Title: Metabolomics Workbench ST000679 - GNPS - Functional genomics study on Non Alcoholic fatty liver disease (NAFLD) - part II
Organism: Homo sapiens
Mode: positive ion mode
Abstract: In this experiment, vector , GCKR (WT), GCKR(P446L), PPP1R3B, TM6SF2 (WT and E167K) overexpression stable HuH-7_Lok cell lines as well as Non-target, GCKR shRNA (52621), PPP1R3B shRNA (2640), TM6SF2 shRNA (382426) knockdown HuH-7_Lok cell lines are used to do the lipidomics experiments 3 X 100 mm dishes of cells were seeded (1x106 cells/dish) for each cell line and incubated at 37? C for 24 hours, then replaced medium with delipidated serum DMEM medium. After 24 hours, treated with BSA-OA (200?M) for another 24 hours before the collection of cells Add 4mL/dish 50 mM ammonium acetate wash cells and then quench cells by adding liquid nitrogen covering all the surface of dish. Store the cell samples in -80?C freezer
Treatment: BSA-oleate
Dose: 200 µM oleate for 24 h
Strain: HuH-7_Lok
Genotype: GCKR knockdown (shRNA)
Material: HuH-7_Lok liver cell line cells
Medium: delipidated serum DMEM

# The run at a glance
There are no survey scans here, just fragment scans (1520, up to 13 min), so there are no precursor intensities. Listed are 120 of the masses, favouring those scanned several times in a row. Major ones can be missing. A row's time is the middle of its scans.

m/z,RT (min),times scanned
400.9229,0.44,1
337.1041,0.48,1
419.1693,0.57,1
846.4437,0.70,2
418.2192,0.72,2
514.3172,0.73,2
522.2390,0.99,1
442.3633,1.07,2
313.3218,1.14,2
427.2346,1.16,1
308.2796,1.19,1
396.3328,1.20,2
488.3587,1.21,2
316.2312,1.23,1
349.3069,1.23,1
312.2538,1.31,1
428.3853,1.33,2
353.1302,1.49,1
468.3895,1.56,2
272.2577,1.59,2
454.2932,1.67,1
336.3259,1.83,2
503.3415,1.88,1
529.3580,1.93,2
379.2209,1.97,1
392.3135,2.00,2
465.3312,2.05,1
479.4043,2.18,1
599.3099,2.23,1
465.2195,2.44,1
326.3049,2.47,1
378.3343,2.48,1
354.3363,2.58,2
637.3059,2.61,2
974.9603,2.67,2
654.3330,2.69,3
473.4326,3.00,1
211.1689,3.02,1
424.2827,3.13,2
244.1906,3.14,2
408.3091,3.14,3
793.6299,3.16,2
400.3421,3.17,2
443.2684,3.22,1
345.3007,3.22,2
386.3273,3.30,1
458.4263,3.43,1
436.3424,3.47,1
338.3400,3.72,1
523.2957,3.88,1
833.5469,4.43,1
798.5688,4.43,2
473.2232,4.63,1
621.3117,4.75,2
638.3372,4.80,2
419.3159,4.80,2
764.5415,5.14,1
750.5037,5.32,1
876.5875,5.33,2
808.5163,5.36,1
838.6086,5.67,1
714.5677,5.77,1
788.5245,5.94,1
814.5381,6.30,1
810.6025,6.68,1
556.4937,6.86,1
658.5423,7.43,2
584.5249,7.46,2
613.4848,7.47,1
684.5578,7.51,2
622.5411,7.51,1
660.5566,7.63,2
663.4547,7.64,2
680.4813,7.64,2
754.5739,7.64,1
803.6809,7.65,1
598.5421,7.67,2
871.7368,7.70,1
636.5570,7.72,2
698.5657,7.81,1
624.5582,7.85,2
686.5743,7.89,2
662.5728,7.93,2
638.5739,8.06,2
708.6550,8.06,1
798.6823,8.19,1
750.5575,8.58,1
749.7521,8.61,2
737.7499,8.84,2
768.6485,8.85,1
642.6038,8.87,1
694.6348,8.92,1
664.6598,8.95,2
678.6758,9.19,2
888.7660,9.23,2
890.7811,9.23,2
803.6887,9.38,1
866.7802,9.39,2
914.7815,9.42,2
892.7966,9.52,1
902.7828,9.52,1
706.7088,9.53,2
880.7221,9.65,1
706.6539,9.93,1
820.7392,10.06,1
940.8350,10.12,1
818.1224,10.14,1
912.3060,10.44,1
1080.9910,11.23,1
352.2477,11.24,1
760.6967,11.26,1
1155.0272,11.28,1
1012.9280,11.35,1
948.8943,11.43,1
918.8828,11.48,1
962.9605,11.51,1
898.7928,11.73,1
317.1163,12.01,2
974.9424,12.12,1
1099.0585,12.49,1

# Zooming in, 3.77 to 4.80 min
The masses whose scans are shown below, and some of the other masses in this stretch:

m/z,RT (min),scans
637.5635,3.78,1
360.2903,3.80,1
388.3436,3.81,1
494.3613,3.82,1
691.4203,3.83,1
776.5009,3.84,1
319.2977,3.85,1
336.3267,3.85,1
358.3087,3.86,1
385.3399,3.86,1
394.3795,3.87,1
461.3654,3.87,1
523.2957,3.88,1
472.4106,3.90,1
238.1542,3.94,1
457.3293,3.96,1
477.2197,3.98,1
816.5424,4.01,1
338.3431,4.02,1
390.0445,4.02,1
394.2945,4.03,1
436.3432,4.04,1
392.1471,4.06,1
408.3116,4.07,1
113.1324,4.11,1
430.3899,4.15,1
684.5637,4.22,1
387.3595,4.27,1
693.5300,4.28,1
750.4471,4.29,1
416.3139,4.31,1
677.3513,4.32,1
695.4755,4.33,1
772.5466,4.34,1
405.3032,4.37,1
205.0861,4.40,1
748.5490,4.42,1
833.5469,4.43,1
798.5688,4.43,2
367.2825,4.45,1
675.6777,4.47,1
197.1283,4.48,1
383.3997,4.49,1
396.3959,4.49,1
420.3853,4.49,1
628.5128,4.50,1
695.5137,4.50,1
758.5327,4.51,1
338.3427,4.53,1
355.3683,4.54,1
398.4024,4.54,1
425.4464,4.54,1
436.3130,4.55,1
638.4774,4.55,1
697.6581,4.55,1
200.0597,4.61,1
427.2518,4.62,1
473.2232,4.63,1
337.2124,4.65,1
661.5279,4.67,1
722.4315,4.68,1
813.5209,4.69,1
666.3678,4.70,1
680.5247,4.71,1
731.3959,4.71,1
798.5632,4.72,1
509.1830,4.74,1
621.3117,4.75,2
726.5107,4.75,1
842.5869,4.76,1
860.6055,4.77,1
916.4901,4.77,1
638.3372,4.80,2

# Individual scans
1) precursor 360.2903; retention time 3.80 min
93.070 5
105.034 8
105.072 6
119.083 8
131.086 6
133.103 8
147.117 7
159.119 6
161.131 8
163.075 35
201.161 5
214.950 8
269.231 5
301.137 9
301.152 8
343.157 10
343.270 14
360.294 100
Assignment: Low-mass fragments fit 147.117 C11H15+, 131.086 C10H11+, 93.070 C7H9+.

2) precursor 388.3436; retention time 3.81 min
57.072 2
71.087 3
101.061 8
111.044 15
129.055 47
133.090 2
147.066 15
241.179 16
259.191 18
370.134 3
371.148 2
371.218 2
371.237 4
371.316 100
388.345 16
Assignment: Likely Di(2-ethylhexyl) adipate, CCCCC(CC)COC(=O)CCCCC(=O)OCC(CC)CCCC (C22H42O4, [M+NH4]+). (p = 0.85). Likely class: Fatty Acyls.
Chance of each structure for C22H42O4 [M+NH4]+: Di(2-ethylhexyl) adipate, CCCCC(CC)COC(=O)CCCCC(=O)OCC(CC)CCCC 85%; Dioctyl adipate, CCCCCCCCOC(=O)CCCCC(=O)OCCCCCCCC 7%; other 8%
Assigned peaks: 388.345 = precursor; 371.316 = C22H43O4+ loss of NH3; 259.191 = C14H27O4+; 147.066 = C6H11O4+; 129.055 = C6H9O3+; 111.044 = C6H7O2+; 101.061 = C5H9O2+

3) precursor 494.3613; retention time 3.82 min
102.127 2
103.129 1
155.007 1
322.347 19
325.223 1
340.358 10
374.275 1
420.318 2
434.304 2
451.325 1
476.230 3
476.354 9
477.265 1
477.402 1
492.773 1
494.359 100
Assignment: Probably LPE O-20:1, C25H52NO6P, as [M+H]+. A better scan would help confirm this. (p = 0.83).
Assigned peaks: 494.359 = precursor; 434.304 = C22H45NO5P+ loss of C3H8O; 340.358 = C22H46NO+; 322.347 = C22H44N+

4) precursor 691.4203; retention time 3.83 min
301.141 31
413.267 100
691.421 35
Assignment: Best ion formula, uncertain: C40H60NaO8+. A better scan would help confirm this. (p = 0.89).
Assigned peaks: 691.421 = precursor; 413.267 = C24H38NaO4+; 301.141 = C16H22NaO4+

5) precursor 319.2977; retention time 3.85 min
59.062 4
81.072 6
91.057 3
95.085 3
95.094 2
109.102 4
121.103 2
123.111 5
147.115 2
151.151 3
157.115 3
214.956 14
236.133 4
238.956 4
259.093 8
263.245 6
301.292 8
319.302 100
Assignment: Low-mass fragments fit 109.102 C8H13+, 95.085 C7H11+.

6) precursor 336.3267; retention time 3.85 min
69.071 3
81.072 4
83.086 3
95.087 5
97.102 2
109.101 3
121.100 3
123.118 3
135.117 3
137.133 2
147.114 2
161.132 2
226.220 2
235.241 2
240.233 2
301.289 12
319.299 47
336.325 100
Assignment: Ion formula C22H42NO+; adduct and structure open. (p = 0.99).
Assigned peaks: 336.325 = precursor; 319.299 = C22H39O+ loss of NH3; 301.289 = C22H37+ loss of H2O + NH3; 240.233 = C15H30NO+ loss of C7H12; 137.133 = C10H17+; 135.117 = C10H15+; 109.101 = C8H13+; 97.102 = C7H13+; 83.086 = C6H11+

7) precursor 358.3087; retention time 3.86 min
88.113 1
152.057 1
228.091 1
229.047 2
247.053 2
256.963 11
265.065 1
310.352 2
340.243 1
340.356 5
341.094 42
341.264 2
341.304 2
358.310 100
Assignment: Ion formula C22H41NNaO+; adduct and structure open. Another ion of the same compound would help confirm this.

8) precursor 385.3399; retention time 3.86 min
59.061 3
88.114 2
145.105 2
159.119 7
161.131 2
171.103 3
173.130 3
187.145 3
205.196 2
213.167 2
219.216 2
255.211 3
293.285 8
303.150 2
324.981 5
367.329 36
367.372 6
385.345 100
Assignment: Precursor loses H2O to 367.329. Low-mass fragments fit 59.061 C2H7N2+.

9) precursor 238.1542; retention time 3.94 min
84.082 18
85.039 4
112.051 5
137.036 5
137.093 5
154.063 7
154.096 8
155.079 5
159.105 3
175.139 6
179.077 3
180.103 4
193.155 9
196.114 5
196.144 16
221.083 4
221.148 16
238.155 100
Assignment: Precursor loses C2H2O to 196.144. Low-mass fragments fit 85.039 C3H5N2O+.

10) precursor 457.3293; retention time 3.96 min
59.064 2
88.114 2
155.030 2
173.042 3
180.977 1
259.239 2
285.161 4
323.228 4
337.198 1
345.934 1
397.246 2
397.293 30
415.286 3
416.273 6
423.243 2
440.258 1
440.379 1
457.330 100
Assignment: Best ion formula, uncertain: C27H46NaO4+. Another ion of the same compound would help confirm this.

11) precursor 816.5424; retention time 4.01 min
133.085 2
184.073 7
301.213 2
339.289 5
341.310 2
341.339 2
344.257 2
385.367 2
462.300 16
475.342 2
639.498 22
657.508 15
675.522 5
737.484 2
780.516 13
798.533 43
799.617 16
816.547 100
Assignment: Best ion formula, uncertain: C43H79NO11P+. (p = 0.60).
Assigned peaks: 816.547 = precursor; 798.533 = C43H77NO10P+ loss of H2O; 780.516 = C43H75NO9P+ loss of 2 H2O; 675.522 = C41H71O7+; 475.342 = C29H47O5+; 462.300 = C23H45NO6P+; 344.257 = C22H34NO2+; 339.289 = C21H39O3+; 184.073 = C5H15NO4P+

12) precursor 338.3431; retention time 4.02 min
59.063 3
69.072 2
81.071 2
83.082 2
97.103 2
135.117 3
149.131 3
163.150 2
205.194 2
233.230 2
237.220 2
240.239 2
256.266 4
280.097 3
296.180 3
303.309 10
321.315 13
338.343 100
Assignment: Ion formula C22H44NO+; adduct and structure open.

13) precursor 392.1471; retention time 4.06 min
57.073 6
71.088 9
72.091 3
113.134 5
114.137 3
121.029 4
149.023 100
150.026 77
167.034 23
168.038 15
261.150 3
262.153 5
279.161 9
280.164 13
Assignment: C21H23NNaO5+; most likely C21H23NO5 as [M+Na]+. No structure assigned. (p = 0.75).
Assigned peaks: 167.034 = C8H7O4+; 149.023 = C8H5O3+; 121.029 = C7H5O2+; 113.134 = C8H17+

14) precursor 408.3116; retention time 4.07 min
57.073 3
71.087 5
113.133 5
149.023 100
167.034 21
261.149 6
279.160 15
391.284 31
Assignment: C24H42NO4+; most likely C24H38O4 as [M+NH4]+. No structure assigned. (p = 0.87). Likely class: Benzene and substituted derivatives.
Assigned peaks: 391.284 = C24H39O4+ loss of NH3; 279.160 = C16H23O4+; 167.034 = C8H7O4+; 149.023 = C8H5O3+; 113.133 = C8H17+

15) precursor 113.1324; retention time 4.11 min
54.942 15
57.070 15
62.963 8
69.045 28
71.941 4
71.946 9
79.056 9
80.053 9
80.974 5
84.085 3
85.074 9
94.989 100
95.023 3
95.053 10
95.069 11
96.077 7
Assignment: Precursor loses C4H8 to 57.070. Low-mass fragments fit 57.070 C4H9+.

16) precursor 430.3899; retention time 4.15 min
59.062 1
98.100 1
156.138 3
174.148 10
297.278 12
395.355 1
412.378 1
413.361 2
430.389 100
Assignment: C25H52NO4+; most likely C25H51NO4 as [M+H]+. No structure assigned. (p = 0.97). Likely class: Fatty Acyls.
Chance of each structure for C25H51NO4 [M+H]+: CCCCCCCCCCCCCCCC(=O)OC(C)CN(CC(C)O)CC(C)O (in silico) 17%; other 83%
Assigned peaks: 430.389 = precursor; 413.361 = C25H49O4+ loss of NH3; 412.378 = C25H50NO3+ loss of H2O; 297.278 = C19H37O2+; 174.148 = C9H20NO2+; 156.138 = C9H18NO+

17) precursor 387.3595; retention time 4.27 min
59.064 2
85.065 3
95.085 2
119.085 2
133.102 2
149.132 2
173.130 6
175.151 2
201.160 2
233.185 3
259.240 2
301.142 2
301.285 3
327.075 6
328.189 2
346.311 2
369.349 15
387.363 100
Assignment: Precursor loses H2O to 369.349. Low-mass fragments fit 149.132 C11H17+, 95.085 C7H11+, 85.065 C5H9O+.

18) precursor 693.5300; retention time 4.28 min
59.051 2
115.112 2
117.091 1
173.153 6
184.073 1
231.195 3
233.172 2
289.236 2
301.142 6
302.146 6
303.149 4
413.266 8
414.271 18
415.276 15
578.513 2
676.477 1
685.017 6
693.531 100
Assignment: Low-mass fragments fit 117.091 C6H13O2+, 115.112 C7H15O+.

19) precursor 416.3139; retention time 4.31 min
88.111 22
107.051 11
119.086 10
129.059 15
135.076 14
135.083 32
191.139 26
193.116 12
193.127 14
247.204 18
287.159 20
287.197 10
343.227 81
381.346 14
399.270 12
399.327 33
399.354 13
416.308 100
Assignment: Low-mass fragments fit 119.086 C9H11+, 88.111 C5H14N+.

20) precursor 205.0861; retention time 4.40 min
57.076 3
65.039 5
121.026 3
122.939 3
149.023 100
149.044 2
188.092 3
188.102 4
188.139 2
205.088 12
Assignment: Likely Monobutyl phthalate, CCCCOC(=O)c1ccccc1C(=O)O (C12H14O4, [M+H-H2O]+). (p = 0.74). Likely class: Benzene and substituted derivatives. A better scan would help confirm this.
Chance of each structure for C12H14O4 [M+H-H2O]+: Monobutyl phthalate, CCCCOC(=O)c1ccccc1C(=O)O 74%; other 26%
Assigned peaks: 205.088 = precursor; 149.023 = C8H5O3+ loss of C4H8; 65.039 = C5H5+

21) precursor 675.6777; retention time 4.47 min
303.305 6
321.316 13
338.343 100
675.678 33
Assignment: Ion formula C44H87N2O2+; adduct and structure open. (p = 0.98). Likely class: Fatty Acyls.
Assigned peaks: 675.678 = precursor; 338.343 = C22H44NO+; 321.316 = C22H41O+; 303.305 = C22H39+

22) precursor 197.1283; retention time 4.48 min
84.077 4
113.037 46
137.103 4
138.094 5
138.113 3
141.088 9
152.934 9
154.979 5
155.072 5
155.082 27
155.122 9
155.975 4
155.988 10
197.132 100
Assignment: Precursor loses C3H6 to 155.082. Low-mass fragments fit 155.082 C7H11N2O2+.

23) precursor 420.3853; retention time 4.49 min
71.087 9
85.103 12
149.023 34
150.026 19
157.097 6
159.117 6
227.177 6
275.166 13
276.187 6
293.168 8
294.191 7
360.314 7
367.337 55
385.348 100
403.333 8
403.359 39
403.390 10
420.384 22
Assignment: Best ion formula, uncertain: C27H50NO2+. Another ion of the same compound would help confirm this. (p = 0.67).
Assigned peaks: 420.384 = precursor; 403.359 = C27H47O2+ loss of NH3; 385.348 = C27H45O+ loss of H2O + NH3; 367.337 = C27H43+ loss of 2 H2O + NH3; 159.117 = C12H15+

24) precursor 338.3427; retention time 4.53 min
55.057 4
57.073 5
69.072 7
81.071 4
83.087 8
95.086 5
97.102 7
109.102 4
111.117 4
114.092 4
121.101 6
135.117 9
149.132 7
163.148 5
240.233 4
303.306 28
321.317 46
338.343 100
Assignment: Ion formula C22H44NO+; adduct and structure open. (p = 1.00).
Assigned peaks: 338.343 = precursor; 321.317 = C22H41O+ loss of NH3; 303.306 = C22H39+ loss of H2O + NH3; 240.233 = C15H30NO+ loss of C7H14; 163.148 = C12H19+; 149.132 = C11H17+; 135.117 = C10H15+; 121.101 = C9H13+; 114.092 = C6H12NO+; 111.117 = C8H15+; 109.102 = C8H13+; 97.102 = C7H13+; 95.086 = C7H11+

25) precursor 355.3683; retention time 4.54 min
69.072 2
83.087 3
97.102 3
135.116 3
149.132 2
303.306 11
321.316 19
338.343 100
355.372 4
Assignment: Ion formula C22H47N2O+; adduct and structure open. (p = 0.97).
Assigned peaks: 355.372 = precursor; 338.343 = C22H44NO+ loss of NH3

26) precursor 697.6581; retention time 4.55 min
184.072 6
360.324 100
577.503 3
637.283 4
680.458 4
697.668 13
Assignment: [2M+Na]+ of FA 22:1 amide, C22H43NO. Another ion of the same compound would help confirm this. (p = 0.93).
Assigned peaks: 360.324 = C22H43NNaO+

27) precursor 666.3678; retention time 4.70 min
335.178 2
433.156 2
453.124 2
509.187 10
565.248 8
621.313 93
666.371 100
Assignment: Formula candidates: C35H58NO7P2+, score 0.12; C31H56NO14+, score 0.10.

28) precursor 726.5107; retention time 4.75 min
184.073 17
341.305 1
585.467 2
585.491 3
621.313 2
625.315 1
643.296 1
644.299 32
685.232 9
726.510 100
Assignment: Precursor ion composition C40H73NO8P+; no structure assigned.
Assigned peaks: 726.510 = precursor; 184.073 = C5H15NO4P+

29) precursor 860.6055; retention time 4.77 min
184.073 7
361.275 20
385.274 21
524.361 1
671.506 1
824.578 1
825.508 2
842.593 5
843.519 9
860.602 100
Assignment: Best ion formula, uncertain: C46H87NO11P+. (p = 0.80).
Chance of each structure for C46H87NO11P [M+H]+: CCCCCCCCCCCCCCCCCC(=O)OCC(COP(=O)(O)OCC[N+](C)(C)C)OC(=O)CCCCCCC1C(O)CC(=O)C1C=CC(O)CCCCC 9%; CCCCCCCCCCCCCCCCCC(=O)OC(COC(=O)CCCCCCC1C(O)CC(=O)C1C=CC(O)CCCCC)COP(=O)(O)OCC[N+](C)(C)C 4%; other 87%
Assigned peaks: 860.602 = precursor; 842.593 = C46H85NO10P+ loss of H2O; 824.578 = C46H83NO9P+ loss of 2 H2O; 385.274 = C25H37O3+; 361.275 = C23H37O3+; 184.073 = C5H15NO4P+

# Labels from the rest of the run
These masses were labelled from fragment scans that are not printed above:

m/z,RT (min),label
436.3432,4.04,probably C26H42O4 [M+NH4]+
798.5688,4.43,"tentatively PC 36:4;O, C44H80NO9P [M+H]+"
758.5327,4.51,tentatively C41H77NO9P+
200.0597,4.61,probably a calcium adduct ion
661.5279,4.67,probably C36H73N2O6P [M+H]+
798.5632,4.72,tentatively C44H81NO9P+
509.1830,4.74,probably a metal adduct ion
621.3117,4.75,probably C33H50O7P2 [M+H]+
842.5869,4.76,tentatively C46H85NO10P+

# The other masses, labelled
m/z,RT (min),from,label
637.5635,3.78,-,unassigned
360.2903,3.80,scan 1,unassigned
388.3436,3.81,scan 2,"likely Di(2-ethylhexyl) adipate, C22H42O4 [M+NH4]+, usually a lab contaminant"
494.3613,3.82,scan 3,"likely LPE O-20:1, C25H52NO6P [M+H]+"
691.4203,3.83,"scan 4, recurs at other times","tentatively C40H60NaO8+ (perhaps background, or a peak's tail)"
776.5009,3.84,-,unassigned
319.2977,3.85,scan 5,unassigned
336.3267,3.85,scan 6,C22H42NO+
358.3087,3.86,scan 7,probably C22H41NNaO+
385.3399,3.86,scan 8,unassigned
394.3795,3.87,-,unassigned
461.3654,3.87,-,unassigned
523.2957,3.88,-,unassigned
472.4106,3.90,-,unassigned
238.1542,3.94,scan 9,unassigned
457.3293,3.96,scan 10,tentatively C27H46NaO4+
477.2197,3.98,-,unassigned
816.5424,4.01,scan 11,tentatively C43H79NO11P+
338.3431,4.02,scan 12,probably C22H44NO+
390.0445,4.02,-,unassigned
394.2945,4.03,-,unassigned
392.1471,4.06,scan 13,probably C21H23NO5 [M+Na]+
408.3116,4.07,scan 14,probably C24H38O4 [M+NH4]+
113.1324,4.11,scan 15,unassigned
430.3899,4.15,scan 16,probably C25H51NO4 [M+H]+
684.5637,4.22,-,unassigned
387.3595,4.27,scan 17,unassigned
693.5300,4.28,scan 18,unassigned
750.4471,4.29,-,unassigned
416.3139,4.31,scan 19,unassigned
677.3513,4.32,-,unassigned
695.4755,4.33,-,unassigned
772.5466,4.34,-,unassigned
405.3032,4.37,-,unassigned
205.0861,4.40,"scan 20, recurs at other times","likely Monobutyl phthalate, C12H14O4 [M+H-H2O]+, usually a lab contaminant (perhaps background, or a peak's tail)"
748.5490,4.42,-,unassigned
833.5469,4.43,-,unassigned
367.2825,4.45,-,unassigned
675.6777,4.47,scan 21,C44H87N2O2+
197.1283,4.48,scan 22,unassigned
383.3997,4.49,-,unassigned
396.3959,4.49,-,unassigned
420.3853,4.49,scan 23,tentatively C27H50NO2+
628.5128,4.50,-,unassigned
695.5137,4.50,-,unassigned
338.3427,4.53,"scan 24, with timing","probably [M+H]+ of the molecule that gives 697.6581 (likely FA 22:1 amide), usually a lab contaminant"
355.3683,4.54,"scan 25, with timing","probably [M+NH4]+ of the molecule that gives 697.6581 (likely FA 22:1 amide), usually a lab contaminant"
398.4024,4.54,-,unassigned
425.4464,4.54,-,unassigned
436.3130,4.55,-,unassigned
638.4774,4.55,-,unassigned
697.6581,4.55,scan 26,"likely FA 22:1 amide, C22H43NO [2M+Na]+, usually a lab contaminant"
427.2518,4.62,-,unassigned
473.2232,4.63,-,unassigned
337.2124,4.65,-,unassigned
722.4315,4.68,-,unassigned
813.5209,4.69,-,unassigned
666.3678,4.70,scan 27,unassigned
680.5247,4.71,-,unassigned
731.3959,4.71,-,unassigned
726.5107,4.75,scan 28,C40H73NO8P+
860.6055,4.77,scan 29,tentatively C46H87NO11P+
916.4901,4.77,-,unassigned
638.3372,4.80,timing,probably [M+NH4]+ of the molecule that gives 621.3117 (C33H50O7P2)

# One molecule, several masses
- At 4.55 min, 3 masses probably come from one molecule, likely FA 22:1 amide (C22H43NO), usually a lab contaminant: 697.6581 [2M+Na]+, 338.3427 [M+H]+ and 355.3683 [M+NH4]+.
- At 4.75 min, 2 masses probably come from one molecule, C33H50O7P2: 621.3117 [M+H]+ and 638.3372 [M+NH4]+.